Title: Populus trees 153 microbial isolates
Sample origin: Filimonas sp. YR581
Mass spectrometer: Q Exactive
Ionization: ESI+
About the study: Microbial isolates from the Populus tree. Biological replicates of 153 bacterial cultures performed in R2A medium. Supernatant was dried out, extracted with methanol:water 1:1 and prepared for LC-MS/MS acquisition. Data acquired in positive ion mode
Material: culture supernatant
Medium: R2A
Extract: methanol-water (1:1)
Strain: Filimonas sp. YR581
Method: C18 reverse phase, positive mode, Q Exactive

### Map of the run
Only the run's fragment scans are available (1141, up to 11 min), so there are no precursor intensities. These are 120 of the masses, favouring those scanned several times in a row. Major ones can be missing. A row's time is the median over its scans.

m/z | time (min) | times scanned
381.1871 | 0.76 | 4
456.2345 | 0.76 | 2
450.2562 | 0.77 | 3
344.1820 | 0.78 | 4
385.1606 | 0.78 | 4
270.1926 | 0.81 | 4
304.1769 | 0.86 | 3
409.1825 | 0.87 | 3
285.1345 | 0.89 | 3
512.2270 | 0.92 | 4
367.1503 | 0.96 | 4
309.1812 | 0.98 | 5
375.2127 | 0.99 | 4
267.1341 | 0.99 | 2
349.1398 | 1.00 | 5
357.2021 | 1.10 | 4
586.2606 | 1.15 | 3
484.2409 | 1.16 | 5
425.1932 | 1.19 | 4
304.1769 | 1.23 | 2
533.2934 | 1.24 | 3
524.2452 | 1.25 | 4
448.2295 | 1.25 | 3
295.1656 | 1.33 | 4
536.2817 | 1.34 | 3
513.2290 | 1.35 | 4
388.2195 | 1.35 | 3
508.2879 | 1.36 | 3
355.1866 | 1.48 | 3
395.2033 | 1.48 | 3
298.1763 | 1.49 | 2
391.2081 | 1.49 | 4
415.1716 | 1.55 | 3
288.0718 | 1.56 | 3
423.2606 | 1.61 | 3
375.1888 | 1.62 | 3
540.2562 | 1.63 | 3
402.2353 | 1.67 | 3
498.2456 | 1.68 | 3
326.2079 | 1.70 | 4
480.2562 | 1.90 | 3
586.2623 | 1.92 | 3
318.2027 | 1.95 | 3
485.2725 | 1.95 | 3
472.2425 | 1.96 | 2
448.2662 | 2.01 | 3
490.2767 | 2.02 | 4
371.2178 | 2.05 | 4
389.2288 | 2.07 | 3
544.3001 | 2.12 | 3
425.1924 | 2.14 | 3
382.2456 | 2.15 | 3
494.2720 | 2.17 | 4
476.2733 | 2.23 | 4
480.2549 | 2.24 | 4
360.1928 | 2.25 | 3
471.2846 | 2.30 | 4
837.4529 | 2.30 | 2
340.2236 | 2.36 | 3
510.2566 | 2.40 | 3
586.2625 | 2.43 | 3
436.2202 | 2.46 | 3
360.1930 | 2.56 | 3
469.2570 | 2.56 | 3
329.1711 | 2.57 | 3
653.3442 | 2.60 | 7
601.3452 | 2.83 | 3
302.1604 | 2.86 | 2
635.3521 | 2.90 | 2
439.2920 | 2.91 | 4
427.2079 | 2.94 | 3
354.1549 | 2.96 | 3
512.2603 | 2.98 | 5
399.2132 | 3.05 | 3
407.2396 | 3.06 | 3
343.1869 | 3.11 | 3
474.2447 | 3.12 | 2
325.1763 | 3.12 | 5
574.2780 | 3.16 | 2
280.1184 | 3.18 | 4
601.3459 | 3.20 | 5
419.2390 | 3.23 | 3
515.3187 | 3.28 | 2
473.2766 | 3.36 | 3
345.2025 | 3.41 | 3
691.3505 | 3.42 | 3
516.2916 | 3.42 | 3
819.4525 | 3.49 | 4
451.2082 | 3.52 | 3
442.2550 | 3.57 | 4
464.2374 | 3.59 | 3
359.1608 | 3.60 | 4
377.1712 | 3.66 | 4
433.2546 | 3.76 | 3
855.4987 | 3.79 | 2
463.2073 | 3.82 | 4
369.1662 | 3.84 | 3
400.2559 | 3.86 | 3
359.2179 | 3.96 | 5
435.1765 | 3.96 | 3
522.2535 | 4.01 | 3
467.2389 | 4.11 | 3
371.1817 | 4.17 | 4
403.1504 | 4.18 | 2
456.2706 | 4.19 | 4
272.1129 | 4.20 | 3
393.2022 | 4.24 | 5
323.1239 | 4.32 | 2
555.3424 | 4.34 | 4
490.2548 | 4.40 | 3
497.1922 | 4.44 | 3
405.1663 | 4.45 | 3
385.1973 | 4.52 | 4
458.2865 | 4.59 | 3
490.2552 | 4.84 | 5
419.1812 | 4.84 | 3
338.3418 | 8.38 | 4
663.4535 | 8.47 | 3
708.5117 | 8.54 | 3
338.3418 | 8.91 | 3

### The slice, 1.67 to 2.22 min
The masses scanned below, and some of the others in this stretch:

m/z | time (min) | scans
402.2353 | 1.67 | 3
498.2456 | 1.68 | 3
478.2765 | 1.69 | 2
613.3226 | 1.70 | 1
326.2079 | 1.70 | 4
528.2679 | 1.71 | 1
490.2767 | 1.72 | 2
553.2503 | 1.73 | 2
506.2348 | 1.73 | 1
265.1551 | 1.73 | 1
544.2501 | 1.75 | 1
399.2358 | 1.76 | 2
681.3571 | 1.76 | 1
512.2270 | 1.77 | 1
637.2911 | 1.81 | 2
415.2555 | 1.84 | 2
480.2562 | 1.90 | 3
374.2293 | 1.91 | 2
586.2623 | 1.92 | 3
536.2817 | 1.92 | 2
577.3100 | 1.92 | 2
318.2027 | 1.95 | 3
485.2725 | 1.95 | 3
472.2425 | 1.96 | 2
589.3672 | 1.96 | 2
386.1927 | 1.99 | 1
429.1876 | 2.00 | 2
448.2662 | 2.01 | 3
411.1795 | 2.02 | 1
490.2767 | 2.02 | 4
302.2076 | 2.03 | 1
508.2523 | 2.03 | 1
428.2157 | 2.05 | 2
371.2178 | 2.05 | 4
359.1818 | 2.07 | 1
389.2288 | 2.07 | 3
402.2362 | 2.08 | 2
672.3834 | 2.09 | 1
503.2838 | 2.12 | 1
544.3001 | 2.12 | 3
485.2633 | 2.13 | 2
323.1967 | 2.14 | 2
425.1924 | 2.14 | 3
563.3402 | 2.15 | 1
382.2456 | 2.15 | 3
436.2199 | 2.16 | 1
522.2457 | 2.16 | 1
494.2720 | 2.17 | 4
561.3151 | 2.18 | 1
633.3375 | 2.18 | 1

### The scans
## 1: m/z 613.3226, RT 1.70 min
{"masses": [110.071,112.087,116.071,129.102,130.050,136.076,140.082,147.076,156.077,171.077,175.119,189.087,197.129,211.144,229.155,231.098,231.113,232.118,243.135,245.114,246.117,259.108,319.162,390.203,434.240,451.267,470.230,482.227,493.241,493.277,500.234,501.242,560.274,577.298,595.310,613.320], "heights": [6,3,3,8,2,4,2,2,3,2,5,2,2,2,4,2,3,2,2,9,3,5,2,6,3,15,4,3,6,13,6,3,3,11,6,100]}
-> Fragments with one fitting formula: 171.077 C7H11N2O3+, 156.077 C6H10N3O2+, 147.076 C5H11N2O3+, 140.082 C6H10N3O+, 136.076 C8H10NO+, 130.050 C5H8NO3+, 116.071 C5H10NO2+, 112.087 C5H10N3+, 110.071 C5H8N3+. Formula: undetermined. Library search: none.

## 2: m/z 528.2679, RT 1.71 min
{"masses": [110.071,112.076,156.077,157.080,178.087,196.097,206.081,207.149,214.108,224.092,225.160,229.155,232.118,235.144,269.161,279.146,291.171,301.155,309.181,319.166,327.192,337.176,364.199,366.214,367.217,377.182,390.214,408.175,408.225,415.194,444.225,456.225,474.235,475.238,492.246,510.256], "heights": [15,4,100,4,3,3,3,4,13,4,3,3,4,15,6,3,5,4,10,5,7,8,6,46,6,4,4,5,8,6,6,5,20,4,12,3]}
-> Likely formula C23H37N5O9 ([M+H]+, ion C23H38N5O9+).
Peak formulas, by exact mass:
- 492.246 C23H34N5O7+ loss of 2 H2O
- 474.235 C23H32N5O6+ loss of 3 H2O
- 366.214 C17H28N5O4+
- 364.199 C17H26N5O4+
- 337.176 C17H25N2O5+
- 327.192 C16H27N2O5+
- 319.166 C17H23N2O4+
- 309.181 C16H25N2O4+
- 291.171 C16H23N2O3+
- 269.161 C12H21N4O3+
- 235.144 C13H19N2O2+
- 224.092 C11H14NO4+
- 214.108 C10H16NO4+
- 207.149 C12H19N2O+
- 156.077 C6H10N3O2+
- 110.071 C5H8N3+

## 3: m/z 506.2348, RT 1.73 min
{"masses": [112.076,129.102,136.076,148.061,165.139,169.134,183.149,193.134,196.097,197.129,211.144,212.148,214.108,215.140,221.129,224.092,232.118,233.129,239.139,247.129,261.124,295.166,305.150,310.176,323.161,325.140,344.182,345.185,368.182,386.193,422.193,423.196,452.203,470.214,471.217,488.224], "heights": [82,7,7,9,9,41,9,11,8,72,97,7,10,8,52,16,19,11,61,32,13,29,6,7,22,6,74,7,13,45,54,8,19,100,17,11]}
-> Likely formula C21H35N3O11 ([M+H]+, ion C21H36N3O11+).
Peak formulas, by exact mass:
- 488.224 C21H34N3O10+ loss of H2O
- 470.214 C21H32N3O9+ loss of 2 H2O
- 452.203 C21H30N3O8+ loss of 3 H2O
- 422.193 C20H28N3O7+
- 386.193 C17H28N3O7+
- 368.182 C17H26N3O6+
- 344.182 C15H26N3O6+
- 325.140 C15H21N2O6+
- 323.161 C16H23N2O5+
- 310.176 C15H24N3O4+
- 295.166 C15H23N2O4+
- 261.124 C14H17N2O3+
- 247.129 C10H19N2O5+
- 239.139 C12H19N2O3+
- 233.129 C13H17N2O2+
- 232.118 C10H18NO5+
- 224.092 C11H14NO4+
- 221.129 C12H17N2O2+
- 215.140 C10H19N2O3+
- 214.108 C10H16NO4+
- 211.144 C11H19N2O2+
- 197.129 C10H17N2O2+
- 196.097 C10H14NO3+
- 193.134 C11H17N2O+
- 183.149 C10H19N2O+
- 169.134 C9H17N2O+
- 165.139 C10H17N2+
- 148.061 C5H10NO4+
- 136.076 C8H10NO+
- 112.076 C6H10NO+

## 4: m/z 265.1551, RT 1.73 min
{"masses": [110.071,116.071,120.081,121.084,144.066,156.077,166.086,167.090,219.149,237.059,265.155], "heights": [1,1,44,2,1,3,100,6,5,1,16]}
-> Tentatively 2-(5-aminopentanoylamino)-3-phenylpropanoic acid, NCCCCC(=O)NC(Cc1ccccc1)C(=O)O or a related isomer (C14H20N2O3, [M+H]+). Likely class: Carboxylic acids and derivatives.
Structure candidates for C14H20N2O3 [M+H]+, most likely first:
- 2-(5-aminopentanoylamino)-3-phenylpropanoic acid, NCCCCC(=O)NC(Cc1ccccc1)C(=O)O, p=0.13
- 2-(4-aminopentanoylamino)-3-phenylpropanoic acid, CC(N)CCC(=O)NC(Cc1ccccc1)C(=O)O, p=0.11
- 2-[(4-amino-2-methylbutanoyl)amino]-3-phenylpropanoic acid, CC(CCN)C(=O)NC(Cc1ccccc1)C(=O)O, p=0.04
- other, p=0.72
Peak formulas, by exact mass:
- 265.155 C14H21N2O3+ (precursor)
- 219.149 C13H19N2O+ loss of CH2O2
- 166.086 C9H12NO2+ loss of C5H9NO

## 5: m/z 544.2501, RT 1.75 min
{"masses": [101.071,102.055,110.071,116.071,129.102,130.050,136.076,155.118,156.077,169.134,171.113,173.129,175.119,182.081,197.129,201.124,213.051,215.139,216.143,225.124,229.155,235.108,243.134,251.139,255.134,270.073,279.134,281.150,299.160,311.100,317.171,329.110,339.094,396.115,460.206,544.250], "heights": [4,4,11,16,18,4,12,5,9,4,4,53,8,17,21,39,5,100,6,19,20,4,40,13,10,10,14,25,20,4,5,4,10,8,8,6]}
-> Ion formula probably C24H38N3O11+.
Peak formulas, by exact mass:
- 544.250 C24H38N3O11+ (precursor)
- 339.094 C12H19O11+
- 317.171 C14H25N2O6+
- 299.160 C14H23N2O5+
- 281.150 C14H21N2O4+
- 279.134 C14H19N2O4+
- 270.073 C10H12N3O6+
- 255.134 C12H19N2O4+
- 251.139 C13H19N2O3+
- 243.134 C11H19N2O4+
- 235.108 C12H15N2O3+
- 229.155 C11H21N2O3+
- 225.124 C11H17N2O3+
- 215.139 C10H19N2O3+
- 213.051 C8H9N2O5+
- 201.124 C9H17N2O3+
- 197.129 C10H17N2O2+
- 182.081 C9H12NO3+
- 173.129 C8H17N2O2+
- 171.113 C8H15N2O2+
- 169.134 C9H17N2O+
- 156.077 C6H10N3O2+
- 155.118 C8H15N2O+
- 136.076 C8H10NO+
- 130.050 C5H8NO3+
- 116.071 C5H10NO2+
- 110.071 C5H8N3+
- 102.055 C4H8NO2+
- 101.071 C4H9N2O+

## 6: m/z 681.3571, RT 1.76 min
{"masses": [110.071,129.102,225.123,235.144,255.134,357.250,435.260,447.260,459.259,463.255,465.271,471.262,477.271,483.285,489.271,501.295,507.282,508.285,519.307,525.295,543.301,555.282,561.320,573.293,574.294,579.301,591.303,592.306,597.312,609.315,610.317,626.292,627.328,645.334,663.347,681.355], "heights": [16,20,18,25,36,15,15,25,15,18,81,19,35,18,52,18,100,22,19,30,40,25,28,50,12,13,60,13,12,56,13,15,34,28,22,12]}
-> Ion formula probably C30H49N8O10+. This scan alone may not settle the call.
Peak formulas, by exact mass:
- 681.355 C30H49N8O10+ (precursor)
- 663.347 C30H47N8O9+ loss of H2O
- 645.334 C30H45N8O8+ loss of 2 H2O
- 627.328 C30H43N8O7+ loss of 3 H2O
- 507.282 C25H39N4O7+
- 255.134 C12H19N2O4+
- 235.144 C13H19N2O2+
- 225.123 C11H17N2O3+
- 110.071 C5H8N3+

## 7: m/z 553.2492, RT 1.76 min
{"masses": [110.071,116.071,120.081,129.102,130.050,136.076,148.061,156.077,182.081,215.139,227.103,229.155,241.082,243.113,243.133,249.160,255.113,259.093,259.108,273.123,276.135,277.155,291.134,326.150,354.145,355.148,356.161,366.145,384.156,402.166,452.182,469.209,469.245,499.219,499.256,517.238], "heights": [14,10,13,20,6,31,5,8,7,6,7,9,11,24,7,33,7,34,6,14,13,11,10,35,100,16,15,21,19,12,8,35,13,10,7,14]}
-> Likely formula C25H36N4O10 ([M+H]+, ion C25H37N4O10+). This scan alone may not settle the call.
Peak formulas, by exact mass:
- 499.219 C25H31N4O7+ loss of 3 H2O
- 452.182 C24H26N3O6+
- 402.166 C20H24N3O6+
- 384.156 C22H24O6+•
- 366.145 C22H22O5+•
- 356.161 C19H22N3O4+
- 354.145 C21H22O5+•
- 326.150 C18H20N3O3+
- 291.134 C15H19N2O4+
- 277.155 C15H21N2O3+
- 276.135 C14H18N3O3+
- 273.123 C15H17N2O3+
- 259.108 C14H15N2O3+
- 259.093 C10H15N2O6+
- 255.113 C15H15N2O2+
- 249.160 C14H21N2O2+
- 243.133 C11H19N2O4+
- 243.113 C14H15N2O2+
- 241.082 C10H13N2O5+
- 229.155 C11H21N2O3+
- 227.103 C10H15N2O4+
- 215.139 C10H19N2O3+
- 182.081 C9H12NO3+
- 156.077 C6H10N3O2+
- 148.061 C5H10NO4+
- 136.076 C8H10NO+
- 130.050 C5H8NO3+
- 116.071 C5H10NO2+
- 110.071 C5H8N3+

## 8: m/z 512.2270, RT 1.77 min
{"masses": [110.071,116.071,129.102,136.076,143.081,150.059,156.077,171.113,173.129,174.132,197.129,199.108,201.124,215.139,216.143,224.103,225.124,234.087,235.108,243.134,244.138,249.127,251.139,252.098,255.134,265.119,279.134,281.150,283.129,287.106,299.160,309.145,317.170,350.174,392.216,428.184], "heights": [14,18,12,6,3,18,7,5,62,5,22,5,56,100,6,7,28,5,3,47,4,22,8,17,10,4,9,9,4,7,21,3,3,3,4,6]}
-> Likely formula C20H37N3O10S ([M+H]+, ion C20H38N3O10S+).
Peak formulas, by exact mass:
- 428.184 C19H30N3O6S+
- 299.160 C14H23N2O5+
- 287.106 C12H19N2O4S+
- 281.150 C14H21N2O4+
- 279.134 C14H19N2O4+
- 255.134 C12H19N2O4+
- 252.098 C11H14N3O4+
- 251.139 C13H19N2O3+
- 243.134 C11H19N2O4+
- 234.087 C11H12N3O3+
- 225.124 C11H17N2O3+
- 224.103 C10H14N3O3+
- 215.139 C10H19N2O3+
- 201.124 C9H17N2O3+
- 199.108 C9H15N2O3+
- 197.129 C10H17N2O2+
- 173.129 C8H17N2O2+
- 171.113 C8H15N2O2+
- 156.077 C6H10N3O2+
- 150.059 C5H12NO2S+
- 136.076 C8H10NO+
- 116.071 C5H10NO2+
- 110.071 C5H8N3+

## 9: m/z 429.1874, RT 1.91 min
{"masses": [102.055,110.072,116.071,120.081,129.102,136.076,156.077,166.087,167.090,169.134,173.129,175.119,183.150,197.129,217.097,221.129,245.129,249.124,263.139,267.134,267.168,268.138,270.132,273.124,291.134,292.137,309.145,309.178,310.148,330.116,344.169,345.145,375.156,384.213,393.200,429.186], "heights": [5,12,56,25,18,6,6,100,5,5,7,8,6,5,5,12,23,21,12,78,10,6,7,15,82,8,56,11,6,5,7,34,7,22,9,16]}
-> Likely formula C19H28N2O9 ([M+H]+, ion C19H29N2O9+).
Peak formulas, by exact mass:
- 429.186 C19H29N2O9+ (precursor)
- 375.156 C19H23N2O6+ loss of 3 H2O
- 345.145 C18H21N2O5+
- 309.145 C15H21N2O5+
- 291.134 C15H19N2O4+
- 267.134 C13H19N2O4+
- 263.139 C14H19N2O3+
- 249.124 C13H17N2O3+
- 245.129 C14H17N2O2+
- 221.129 C12H17N2O2+
- 217.097 C12H13N2O2+
- 197.129 C10H17N2O2+
- 183.150 C10H19N2O+
- 173.129 C8H17N2O2+
- 169.134 C9H17N2O+
- 166.087 C9H12NO2+
- 136.076 C8H10NO+
- 116.071 C5H10NO2+
- 102.055 C4H8NO2+

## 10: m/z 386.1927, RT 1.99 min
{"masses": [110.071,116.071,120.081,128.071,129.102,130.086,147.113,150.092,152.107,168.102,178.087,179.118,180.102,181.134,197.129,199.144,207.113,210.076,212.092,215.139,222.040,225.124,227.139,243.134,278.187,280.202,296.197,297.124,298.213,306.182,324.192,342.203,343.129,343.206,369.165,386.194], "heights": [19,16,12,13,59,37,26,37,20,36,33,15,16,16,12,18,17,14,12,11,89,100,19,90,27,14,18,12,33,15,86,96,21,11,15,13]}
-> Likely formula C17H27N3O7 ([M+H]+, ion C17H28N3O7+).
Peak formulas, by exact mass:
- 386.194 C17H28N3O7+ (precursor)
- 369.165 C17H25N2O7+ loss of NH3
- 342.203 C16H28N3O5+ loss of CO2
- 324.192 C16H26N3O4+ loss of CH2O3
- 306.182 C16H24N3O3+ loss of CH4O4
- 298.213 C15H28N3O3+ loss of C2O4
- 297.124 C17H17N2O3+
- 296.197 C15H26N3O3+ loss of C2H2O4
- 280.202 C15H26N3O2+
- 278.187 C15H24N3O2+
- 243.134 C11H19N2O4+
- 227.139 C11H19N2O3+
- 225.124 C11H17N2O3+
- 215.139 C10H19N2O3+
- 212.092 C10H14NO4+
- 210.076 C10H12NO4+
- 207.113 C11H15N2O2+
- 199.144 C10H19N2O2+
- 197.129 C10H17N2O2+
- 181.134 C10H17N2O+
- 180.102 C10H14NO2+
- 179.118 C10H15N2O+
- 178.087 C10H12NO2+
- 168.102 C9H14NO2+
- 152.107 C9H14NO+
- 150.092 C9H12NO+
- 147.113 C6H15N2O2+
- 130.086 C6H12NO2+
- 128.071 C6H10NO2+
- 116.071 C5H10NO2+
- 110.071 C5H8N3+

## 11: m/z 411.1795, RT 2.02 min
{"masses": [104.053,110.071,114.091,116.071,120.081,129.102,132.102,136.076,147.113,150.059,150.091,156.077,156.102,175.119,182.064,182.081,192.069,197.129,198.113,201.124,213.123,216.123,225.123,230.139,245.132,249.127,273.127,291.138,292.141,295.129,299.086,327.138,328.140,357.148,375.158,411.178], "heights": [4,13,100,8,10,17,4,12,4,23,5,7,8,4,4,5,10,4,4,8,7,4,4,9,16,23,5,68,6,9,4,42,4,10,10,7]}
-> The ion is C16H31N2O8S+.
Peak formulas, by exact mass:
- 411.178 C16H31N2O8S+ (precursor)
- 375.158 C16H27N2O6S+ loss of 2 H2O
- 357.148 C16H25N2O5S+ loss of 3 H2O
- 327.138 C15H23N2O4S+
- 295.129 C14H19N2O5+
- 291.138 C12H23N2O4S+
- 273.127 C12H21N2O3S+
- 249.127 C10H21N2O3S+
- 245.132 C11H21N2O2S+
- 230.139 C11H20NO4+
- 225.123 C11H17N2O3+
- 213.123 C10H17N2O3+
- 201.124 C9H17N2O3+
- 192.069 C7H14NO3S+
- 182.081 C9H12NO3+
- 156.102 C8H14NO2+
- 150.091 C9H12NO+
- 150.059 C5H12NO2S+
- 136.076 C8H10NO+
- 132.102 C6H14NO2+
- 116.071 C5H10NO2+
- 114.091 C6H12NO+

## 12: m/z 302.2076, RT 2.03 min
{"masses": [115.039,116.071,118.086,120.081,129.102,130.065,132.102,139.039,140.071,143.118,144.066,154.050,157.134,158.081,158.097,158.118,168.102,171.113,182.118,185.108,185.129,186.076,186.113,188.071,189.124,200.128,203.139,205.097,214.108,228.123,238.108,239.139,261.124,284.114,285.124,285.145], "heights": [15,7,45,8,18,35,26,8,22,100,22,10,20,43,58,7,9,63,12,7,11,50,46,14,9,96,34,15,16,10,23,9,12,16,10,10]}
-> Ion formula probably C14H28N3O4+. This scan alone may not settle the call.
Structure candidates for C14H27N3O4 [M+H]+, most likely first:
- Val-Ala-Ile, CCC(C)C(NC(=O)C(C)NC(=O)C(N)C(C)C)C(=O)O, p=0.12
- Gly-Ile-Ile, CCC(C)C(NC(=O)C(NC(=O)CN)C(C)CC)C(=O)O, p=0.05
- Gly-Leu-Ile, CCC(C)C(NC(=O)C(CC(C)C)NC(=O)CN)C(=O)O, p=0.05
- Ala-Val-Ile, CCC(C)C(NC(=O)C(NC(=O)C(C)N)C(C)C)C(=O)O, p=0.04
- Ala-Val-Leu, CC(C)CC(NC(=O)C(NC(=O)C(C)N)C(C)C)C(=O)O, p=0.04
- other, p=0.70
Peak formulas, by exact mass:
- 239.139 C12H19N2O3+
- 228.123 C11H18NO4+ loss of C3H10N2
- 214.108 C10H16NO4+ loss of C4H12N2
- 203.139 C9H19N2O3+ loss of C5H9NO
- 200.128 C10H18NO3+
- 189.124 C8H17N2O3+
- 186.113 C9H16NO3+
- 186.076 C8H12NO4+
- 185.129 C9H17N2O2+
- 185.108 C12H13N2+
- 182.118 C10H16NO2+
- 171.113 C8H15N2O2+
- 168.102 C9H14NO2+
- 158.118 C8H16NO2+
- 158.097 C11H12N+
- 158.081 C7H12NO3+
- 157.134 C8H17N2O+
- 154.050 C7H8NO3+
- 144.066 C6H10NO3+
- 143.118 C7H15N2O+
- 140.071 C7H10NO2+
- 139.039 C7H7O3+
- 132.102 C6H14NO2+
- 130.065 C9H8N+
- 118.086 C5H12NO2+
- 116.071 C5H10NO2+
- 115.039 C5H7O3+

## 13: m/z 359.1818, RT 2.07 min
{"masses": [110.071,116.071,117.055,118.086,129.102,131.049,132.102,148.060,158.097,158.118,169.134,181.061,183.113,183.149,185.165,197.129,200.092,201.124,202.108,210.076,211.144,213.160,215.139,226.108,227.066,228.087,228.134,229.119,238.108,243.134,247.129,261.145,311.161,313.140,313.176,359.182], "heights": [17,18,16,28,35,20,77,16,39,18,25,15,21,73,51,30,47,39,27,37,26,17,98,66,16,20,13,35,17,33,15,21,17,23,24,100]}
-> Likely formula C16H26N2O7 ([M+H]+, ion C16H27N2O7+). Likely class: Carboxylic acids and derivatives.
Peak formulas, by exact mass:
- 359.182 C16H27N2O7+ (precursor)
- 313.176 C15H25N2O5+ loss of CH2O2
- 313.140 C14H21N2O6+ loss of C2H6O
- 311.161 C15H23N2O5+ loss of CH4O2
- 261.145 C11H21N2O5+ loss of C5H6O2
- 247.129 C10H19N2O5+
- 243.134 C11H19N2O4+
- 238.108 C12H16NO4+
- 229.119 C10H17N2O4+
- 228.087 C10H14NO5+
- 227.066 C9H11N2O5+
- 226.108 C11H16NO4+
- 215.139 C10H19N2O3+
- 213.160 C11H21N2O2+
- 211.144 C11H19N2O2+
- 210.076 C10H12NO4+
- 202.108 C9H16NO4+
- 201.124 C9H17N2O3+
- 200.092 C9H14NO4+
- 197.129 C10H17N2O2+
- 185.165 C10H21N2O+
- 183.149 C10H19N2O+
- 183.113 C9H15N2O2+
- 181.061 C8H9N2O3+
- 169.134 C9H17N2O+
- 158.118 C8H16NO2+
- 158.097 C11H12N+
- 148.060 C5H10NO4+
- 132.102 C6H14NO2+
- 131.049 C9H7O+
- 118.086 C5H12NO2+
- 117.055 C5H9O3+
- 116.071 C5H10NO2+

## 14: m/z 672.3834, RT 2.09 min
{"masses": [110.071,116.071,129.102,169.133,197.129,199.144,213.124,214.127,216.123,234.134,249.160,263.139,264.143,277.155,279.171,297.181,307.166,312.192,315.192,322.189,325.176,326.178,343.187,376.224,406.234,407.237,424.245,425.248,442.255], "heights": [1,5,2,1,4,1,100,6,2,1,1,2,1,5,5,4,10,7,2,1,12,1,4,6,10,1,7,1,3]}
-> Formula candidates: C34H55N3NaO9+, score 0.68. If right, neutral C34H55N3O9, [M+Na]+. Assuming C34H55N3NaO9+: fragment formulas: 325.176 C16H25N2O5+, 312.192 C15H26N3O4+, 307.166 C16H23N2O4+, 297.181 C15H25N2O4+, 279.171 C15H23N2O3+, 277.155 C15H21N2O3+, 213.124 C10H17N2O3+, 197.129 C10H17N2O2+, 116.071 C5H10NO2+. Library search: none.

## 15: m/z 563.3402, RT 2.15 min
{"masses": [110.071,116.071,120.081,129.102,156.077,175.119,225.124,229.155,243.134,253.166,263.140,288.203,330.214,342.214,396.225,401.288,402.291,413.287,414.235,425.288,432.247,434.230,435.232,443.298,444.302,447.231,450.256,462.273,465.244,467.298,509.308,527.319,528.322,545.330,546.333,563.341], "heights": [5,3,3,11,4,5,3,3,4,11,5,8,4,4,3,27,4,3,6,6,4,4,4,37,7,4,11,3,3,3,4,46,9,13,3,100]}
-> Likely formula C24H46N6O9 ([M+H]+, ion C24H47N6O9+).
Peak formulas, by exact mass:
- 563.341 C24H47N6O9+ (precursor)
- 545.330 C24H45N6O8+ loss of H2O
- 527.319 C24H43N6O7+ loss of 2 H2O
- 509.308 C24H41N6O6+ loss of 3 H2O
- 462.273 C23H36N5O5+
- 450.256 C18H36N5O8+
- 434.230 C22H32N3O6+
- 425.288 C20H37N6O4+
- 414.235 C18H32N5O6+
- 401.288 C18H37N6O4+
- 342.214 C15H28N5O4+
- 330.214 C14H28N5O4+
- 288.203 C12H26N5O3+
- 263.140 C14H19N2O3+
- 253.166 C12H21N4O2+
- 243.134 C11H19N2O4+
- 229.155 C11H21N2O3+
- 225.124 C11H17N2O3+
- 175.119 C6H15N4O2+
- 156.077 C6H10N3O2+
- 116.071 C5H10NO2+
- 110.071 C5H8N3+

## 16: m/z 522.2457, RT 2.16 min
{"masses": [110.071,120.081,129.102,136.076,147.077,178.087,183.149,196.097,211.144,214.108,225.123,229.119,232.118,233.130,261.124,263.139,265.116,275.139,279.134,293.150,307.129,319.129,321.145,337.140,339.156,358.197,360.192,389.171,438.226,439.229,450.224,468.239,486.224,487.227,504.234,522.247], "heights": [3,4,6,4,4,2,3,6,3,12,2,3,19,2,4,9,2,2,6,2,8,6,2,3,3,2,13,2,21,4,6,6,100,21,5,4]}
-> Likely formula C25H35N3O9 ([M+H]+, ion C25H36N3O9+).
Peak formulas, by exact mass:
- 522.247 C25H36N3O9+ (precursor)
- 504.234 C25H34N3O8+ loss of H2O
- 486.224 C25H32N3O7+ loss of 2 H2O
- 450.224 C22H32N3O7+ loss of C3H4O2
- 438.226 C23H34O8+•
- 360.192 C19H26N3O4+
- 319.129 C16H19N2O5+
- 307.129 C15H19N2O5+
- 279.134 C14H19N2O4+
- 263.139 C14H19N2O3+
- 232.118 C10H18NO5+
- 214.108 C10H16NO4+
- 196.097 C10H14NO3+
- 147.077 C5H11N2O3+

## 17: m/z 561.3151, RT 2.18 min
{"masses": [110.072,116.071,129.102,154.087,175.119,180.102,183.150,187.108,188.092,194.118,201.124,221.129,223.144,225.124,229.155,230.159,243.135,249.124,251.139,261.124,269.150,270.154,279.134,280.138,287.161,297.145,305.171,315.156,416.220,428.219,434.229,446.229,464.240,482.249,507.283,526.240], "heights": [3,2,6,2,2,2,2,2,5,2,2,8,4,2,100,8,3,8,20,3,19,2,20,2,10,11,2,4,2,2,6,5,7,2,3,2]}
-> Formula candidates: C28H46N2NaO8+, score 0.26. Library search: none.

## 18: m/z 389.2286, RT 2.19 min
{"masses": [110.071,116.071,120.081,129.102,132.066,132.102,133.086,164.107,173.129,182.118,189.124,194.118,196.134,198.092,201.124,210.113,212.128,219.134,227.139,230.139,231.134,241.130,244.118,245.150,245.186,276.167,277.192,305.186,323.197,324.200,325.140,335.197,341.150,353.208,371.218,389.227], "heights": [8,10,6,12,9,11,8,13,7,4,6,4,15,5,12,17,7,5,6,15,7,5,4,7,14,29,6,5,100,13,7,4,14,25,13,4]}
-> Likely formula C18H32N2O7 ([M+H]+, ion C18H33N2O7+).
Structure candidates for C18H32N2O7 [M+H]+, most likely first:
- COC(C(=O)NC1CCC(O)CN=C1O)C(O)C(O)C(O)C=CC(C)(C)C, p=0.15
- other, p=0.85
Peak formulas, by exact mass:
- 389.227 C18H33N2O7+ (precursor)
- 371.218 C18H31N2O6+ loss of H2O
- 353.208 C18H29N2O5+ loss of 2 H2O
- 335.197 C18H27N2O4+ loss of 3 H2O
- 323.197 C17H27N2O4+
- 305.186 C17H25N2O3+
- 277.192 C16H25N2O2+
- 245.186 C12H25N2O3+
- 245.150 C11H21N2O4+
- 244.118 C11H18NO5+
- 231.134 C10H19N2O4+
- 230.139 C11H20NO4+
- 227.139 C11H19N2O3+
- 219.134 C9H19N2O4+
- 212.128 C11H18NO3+
- 210.113 C11H16NO3+
- 201.124 C9H17N2O3+
- 198.092 C13H12NO+
- 196.134 C11H18NO2+
- 194.118 C11H16NO2+
- 189.124 C8H17N2O3+
- 182.118 C10H16NO2+
- 173.129 C8H17N2O2+
- 164.107 C10H14NO+
- 133.086 C6H13O3+
- 132.102 C6H14NO2+
- 132.066 C5H10NO3+
- 116.071 C5H10NO2+

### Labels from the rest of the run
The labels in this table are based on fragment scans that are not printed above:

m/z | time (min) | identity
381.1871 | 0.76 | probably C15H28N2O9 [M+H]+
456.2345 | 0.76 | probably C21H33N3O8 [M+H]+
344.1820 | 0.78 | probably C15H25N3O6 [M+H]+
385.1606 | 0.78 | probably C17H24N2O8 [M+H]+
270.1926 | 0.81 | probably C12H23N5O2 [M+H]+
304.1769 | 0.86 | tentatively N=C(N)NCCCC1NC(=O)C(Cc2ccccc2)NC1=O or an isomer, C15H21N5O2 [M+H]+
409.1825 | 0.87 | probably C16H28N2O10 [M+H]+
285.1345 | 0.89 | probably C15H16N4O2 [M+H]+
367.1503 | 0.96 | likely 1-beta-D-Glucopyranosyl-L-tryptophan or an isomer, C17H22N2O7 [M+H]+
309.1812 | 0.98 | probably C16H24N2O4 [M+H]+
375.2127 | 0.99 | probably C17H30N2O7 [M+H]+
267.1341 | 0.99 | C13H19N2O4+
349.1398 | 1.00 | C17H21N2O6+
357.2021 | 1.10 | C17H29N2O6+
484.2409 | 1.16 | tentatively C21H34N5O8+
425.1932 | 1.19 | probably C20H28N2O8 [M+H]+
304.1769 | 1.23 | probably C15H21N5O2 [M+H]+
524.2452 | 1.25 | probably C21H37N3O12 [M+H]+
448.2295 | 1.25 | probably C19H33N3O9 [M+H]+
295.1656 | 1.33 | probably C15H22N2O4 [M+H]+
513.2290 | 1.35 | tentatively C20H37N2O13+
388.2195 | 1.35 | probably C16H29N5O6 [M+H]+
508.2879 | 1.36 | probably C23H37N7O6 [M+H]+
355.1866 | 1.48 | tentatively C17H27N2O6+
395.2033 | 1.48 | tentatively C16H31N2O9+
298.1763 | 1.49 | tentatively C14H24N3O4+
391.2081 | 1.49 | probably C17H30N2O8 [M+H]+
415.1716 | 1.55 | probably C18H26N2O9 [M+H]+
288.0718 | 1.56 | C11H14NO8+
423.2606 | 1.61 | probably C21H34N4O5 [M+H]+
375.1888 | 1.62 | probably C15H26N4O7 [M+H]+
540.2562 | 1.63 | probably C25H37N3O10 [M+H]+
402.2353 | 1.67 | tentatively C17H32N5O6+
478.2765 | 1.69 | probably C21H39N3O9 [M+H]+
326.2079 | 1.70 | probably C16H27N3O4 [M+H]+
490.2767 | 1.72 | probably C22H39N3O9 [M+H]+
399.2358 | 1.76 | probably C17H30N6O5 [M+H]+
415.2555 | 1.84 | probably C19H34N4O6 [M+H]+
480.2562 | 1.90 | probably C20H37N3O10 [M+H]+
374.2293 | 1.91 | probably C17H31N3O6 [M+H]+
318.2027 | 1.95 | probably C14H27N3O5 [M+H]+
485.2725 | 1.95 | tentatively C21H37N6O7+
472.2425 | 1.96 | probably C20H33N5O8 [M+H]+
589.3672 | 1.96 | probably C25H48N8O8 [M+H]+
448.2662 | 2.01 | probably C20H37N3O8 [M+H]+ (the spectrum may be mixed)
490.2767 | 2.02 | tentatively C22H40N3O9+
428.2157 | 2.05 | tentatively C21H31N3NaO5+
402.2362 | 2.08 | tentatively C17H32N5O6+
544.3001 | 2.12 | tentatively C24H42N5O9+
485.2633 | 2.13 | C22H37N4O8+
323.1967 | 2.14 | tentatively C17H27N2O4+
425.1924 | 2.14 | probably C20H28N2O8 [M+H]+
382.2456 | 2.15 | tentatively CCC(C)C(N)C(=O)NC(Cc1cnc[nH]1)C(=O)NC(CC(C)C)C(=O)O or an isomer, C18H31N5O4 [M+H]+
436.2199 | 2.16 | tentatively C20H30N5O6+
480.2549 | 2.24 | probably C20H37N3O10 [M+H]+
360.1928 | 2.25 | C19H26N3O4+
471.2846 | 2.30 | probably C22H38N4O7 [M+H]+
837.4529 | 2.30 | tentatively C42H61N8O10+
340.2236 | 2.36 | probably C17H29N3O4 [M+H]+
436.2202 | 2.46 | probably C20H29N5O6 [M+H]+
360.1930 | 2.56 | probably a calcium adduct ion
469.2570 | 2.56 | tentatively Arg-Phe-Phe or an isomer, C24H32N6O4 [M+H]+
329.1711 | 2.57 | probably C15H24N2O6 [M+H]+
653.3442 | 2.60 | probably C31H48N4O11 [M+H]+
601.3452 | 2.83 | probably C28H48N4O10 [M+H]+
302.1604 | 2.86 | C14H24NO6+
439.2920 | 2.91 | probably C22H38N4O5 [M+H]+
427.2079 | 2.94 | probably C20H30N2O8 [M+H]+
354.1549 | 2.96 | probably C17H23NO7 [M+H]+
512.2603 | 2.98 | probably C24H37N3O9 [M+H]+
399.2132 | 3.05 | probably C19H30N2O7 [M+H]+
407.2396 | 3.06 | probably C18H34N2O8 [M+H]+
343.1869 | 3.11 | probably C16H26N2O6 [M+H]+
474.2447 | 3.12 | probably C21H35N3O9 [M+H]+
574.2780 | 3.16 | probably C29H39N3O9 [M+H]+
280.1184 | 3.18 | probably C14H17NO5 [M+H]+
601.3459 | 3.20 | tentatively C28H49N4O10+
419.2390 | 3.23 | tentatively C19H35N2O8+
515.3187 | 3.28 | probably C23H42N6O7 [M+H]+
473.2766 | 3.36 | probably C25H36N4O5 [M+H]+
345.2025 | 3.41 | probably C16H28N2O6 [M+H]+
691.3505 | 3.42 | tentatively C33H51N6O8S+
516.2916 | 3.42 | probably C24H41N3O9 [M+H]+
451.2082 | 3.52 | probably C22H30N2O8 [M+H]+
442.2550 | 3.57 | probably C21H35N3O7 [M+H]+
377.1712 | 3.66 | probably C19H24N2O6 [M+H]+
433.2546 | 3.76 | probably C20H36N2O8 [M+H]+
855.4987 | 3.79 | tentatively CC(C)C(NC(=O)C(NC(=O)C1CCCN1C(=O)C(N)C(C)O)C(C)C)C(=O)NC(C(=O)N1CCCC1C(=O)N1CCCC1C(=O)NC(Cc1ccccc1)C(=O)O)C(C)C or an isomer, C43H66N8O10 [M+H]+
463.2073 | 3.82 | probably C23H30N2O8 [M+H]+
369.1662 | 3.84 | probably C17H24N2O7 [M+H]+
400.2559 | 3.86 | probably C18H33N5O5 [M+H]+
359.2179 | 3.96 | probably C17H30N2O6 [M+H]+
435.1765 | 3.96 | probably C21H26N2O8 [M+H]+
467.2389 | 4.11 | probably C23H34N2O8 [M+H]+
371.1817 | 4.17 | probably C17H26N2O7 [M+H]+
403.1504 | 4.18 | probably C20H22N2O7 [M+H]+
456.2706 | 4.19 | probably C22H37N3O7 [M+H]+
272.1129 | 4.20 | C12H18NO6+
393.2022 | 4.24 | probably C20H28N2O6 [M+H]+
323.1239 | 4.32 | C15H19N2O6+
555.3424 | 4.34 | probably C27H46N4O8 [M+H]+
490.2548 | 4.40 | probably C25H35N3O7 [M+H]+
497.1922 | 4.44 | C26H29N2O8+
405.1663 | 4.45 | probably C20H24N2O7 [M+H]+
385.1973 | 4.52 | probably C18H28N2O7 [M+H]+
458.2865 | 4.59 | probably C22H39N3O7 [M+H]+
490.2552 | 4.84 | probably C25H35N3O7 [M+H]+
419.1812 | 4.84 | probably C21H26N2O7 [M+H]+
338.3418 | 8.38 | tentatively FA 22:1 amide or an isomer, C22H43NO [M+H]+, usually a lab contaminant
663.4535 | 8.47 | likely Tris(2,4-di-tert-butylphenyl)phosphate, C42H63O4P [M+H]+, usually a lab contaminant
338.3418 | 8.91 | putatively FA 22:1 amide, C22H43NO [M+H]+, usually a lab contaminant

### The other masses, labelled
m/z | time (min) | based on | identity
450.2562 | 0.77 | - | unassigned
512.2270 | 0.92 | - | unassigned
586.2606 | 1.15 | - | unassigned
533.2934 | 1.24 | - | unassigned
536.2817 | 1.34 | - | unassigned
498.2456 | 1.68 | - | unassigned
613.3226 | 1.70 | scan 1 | unassigned
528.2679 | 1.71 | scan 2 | probably C23H37N5O9 [M+H]+
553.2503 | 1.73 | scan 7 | probably C25H36N4O10 [M+H]+
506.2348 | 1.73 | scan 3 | probably C21H35N3O11 [M+H]+
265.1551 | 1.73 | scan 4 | tentatively 2-(5-aminopentanoylamino)-3-phenylpropanoic acid or an isomer, C14H20N2O3 [M+H]+
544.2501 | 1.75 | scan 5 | tentatively C24H38N3O11+
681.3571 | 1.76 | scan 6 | tentatively C30H49N8O10+
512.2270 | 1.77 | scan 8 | probably C20H37N3O10S [M+H]+
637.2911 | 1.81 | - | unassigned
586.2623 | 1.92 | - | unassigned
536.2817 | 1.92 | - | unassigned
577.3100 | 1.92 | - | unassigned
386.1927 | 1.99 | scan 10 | probably C17H27N3O7 [M+H]+
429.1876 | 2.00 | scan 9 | probably C19H28N2O9 [M+H]+
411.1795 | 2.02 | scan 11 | C16H31N2O8S+
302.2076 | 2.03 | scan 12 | tentatively C14H28N3O4+
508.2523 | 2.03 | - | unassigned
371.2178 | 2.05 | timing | probably [M+H-H2O]+ of the molecule that gives 389.2288 (C18H32N2O7)
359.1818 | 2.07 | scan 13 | probably C16H26N2O7 [M+H]+
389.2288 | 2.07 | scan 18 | probably C18H32N2O7 [M+H]+
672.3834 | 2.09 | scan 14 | unassigned
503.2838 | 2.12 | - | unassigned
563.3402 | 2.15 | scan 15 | probably C24H46N6O9 [M+H]+
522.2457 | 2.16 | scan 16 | probably C25H35N3O9 [M+H]+
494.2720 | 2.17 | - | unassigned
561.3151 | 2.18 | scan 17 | unassigned
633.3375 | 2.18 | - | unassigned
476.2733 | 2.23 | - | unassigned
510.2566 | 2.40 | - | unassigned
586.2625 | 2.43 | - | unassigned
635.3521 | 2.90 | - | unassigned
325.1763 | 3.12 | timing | probably [M+H-H2O]+ of the molecule that gives 343.1869 (C16H26N2O6)
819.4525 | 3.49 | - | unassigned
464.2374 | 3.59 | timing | probably [M+Na]+ of the molecule that gives 442.2550 (C21H35N3O7)
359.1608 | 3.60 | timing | probably [M+H-H2O]+ of the molecule that gives 377.1712 (C19H24N2O6)
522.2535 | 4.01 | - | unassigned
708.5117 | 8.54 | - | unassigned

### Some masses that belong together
- At 2.07 min, 2 masses probably come from one molecule, C18H32N2O7: 389.2288 [M+H]+ and 371.2178 [M+H-H2O]+.
- At 3.11 min, 2 masses probably come from one molecule, C16H26N2O6: 343.1869 [M+H]+ and 325.1763 [M+H-H2O]+.
- At 3.57 min, 2 masses probably come from one molecule, C21H35N3O7: 442.2550 [M+H]+ and 464.2374 [M+Na]+.
- At 3.66 min, 2 masses probably come from one molecule, C19H24N2O6: 377.1712 [M+H]+ and 359.1608 [M+H-H2O]+.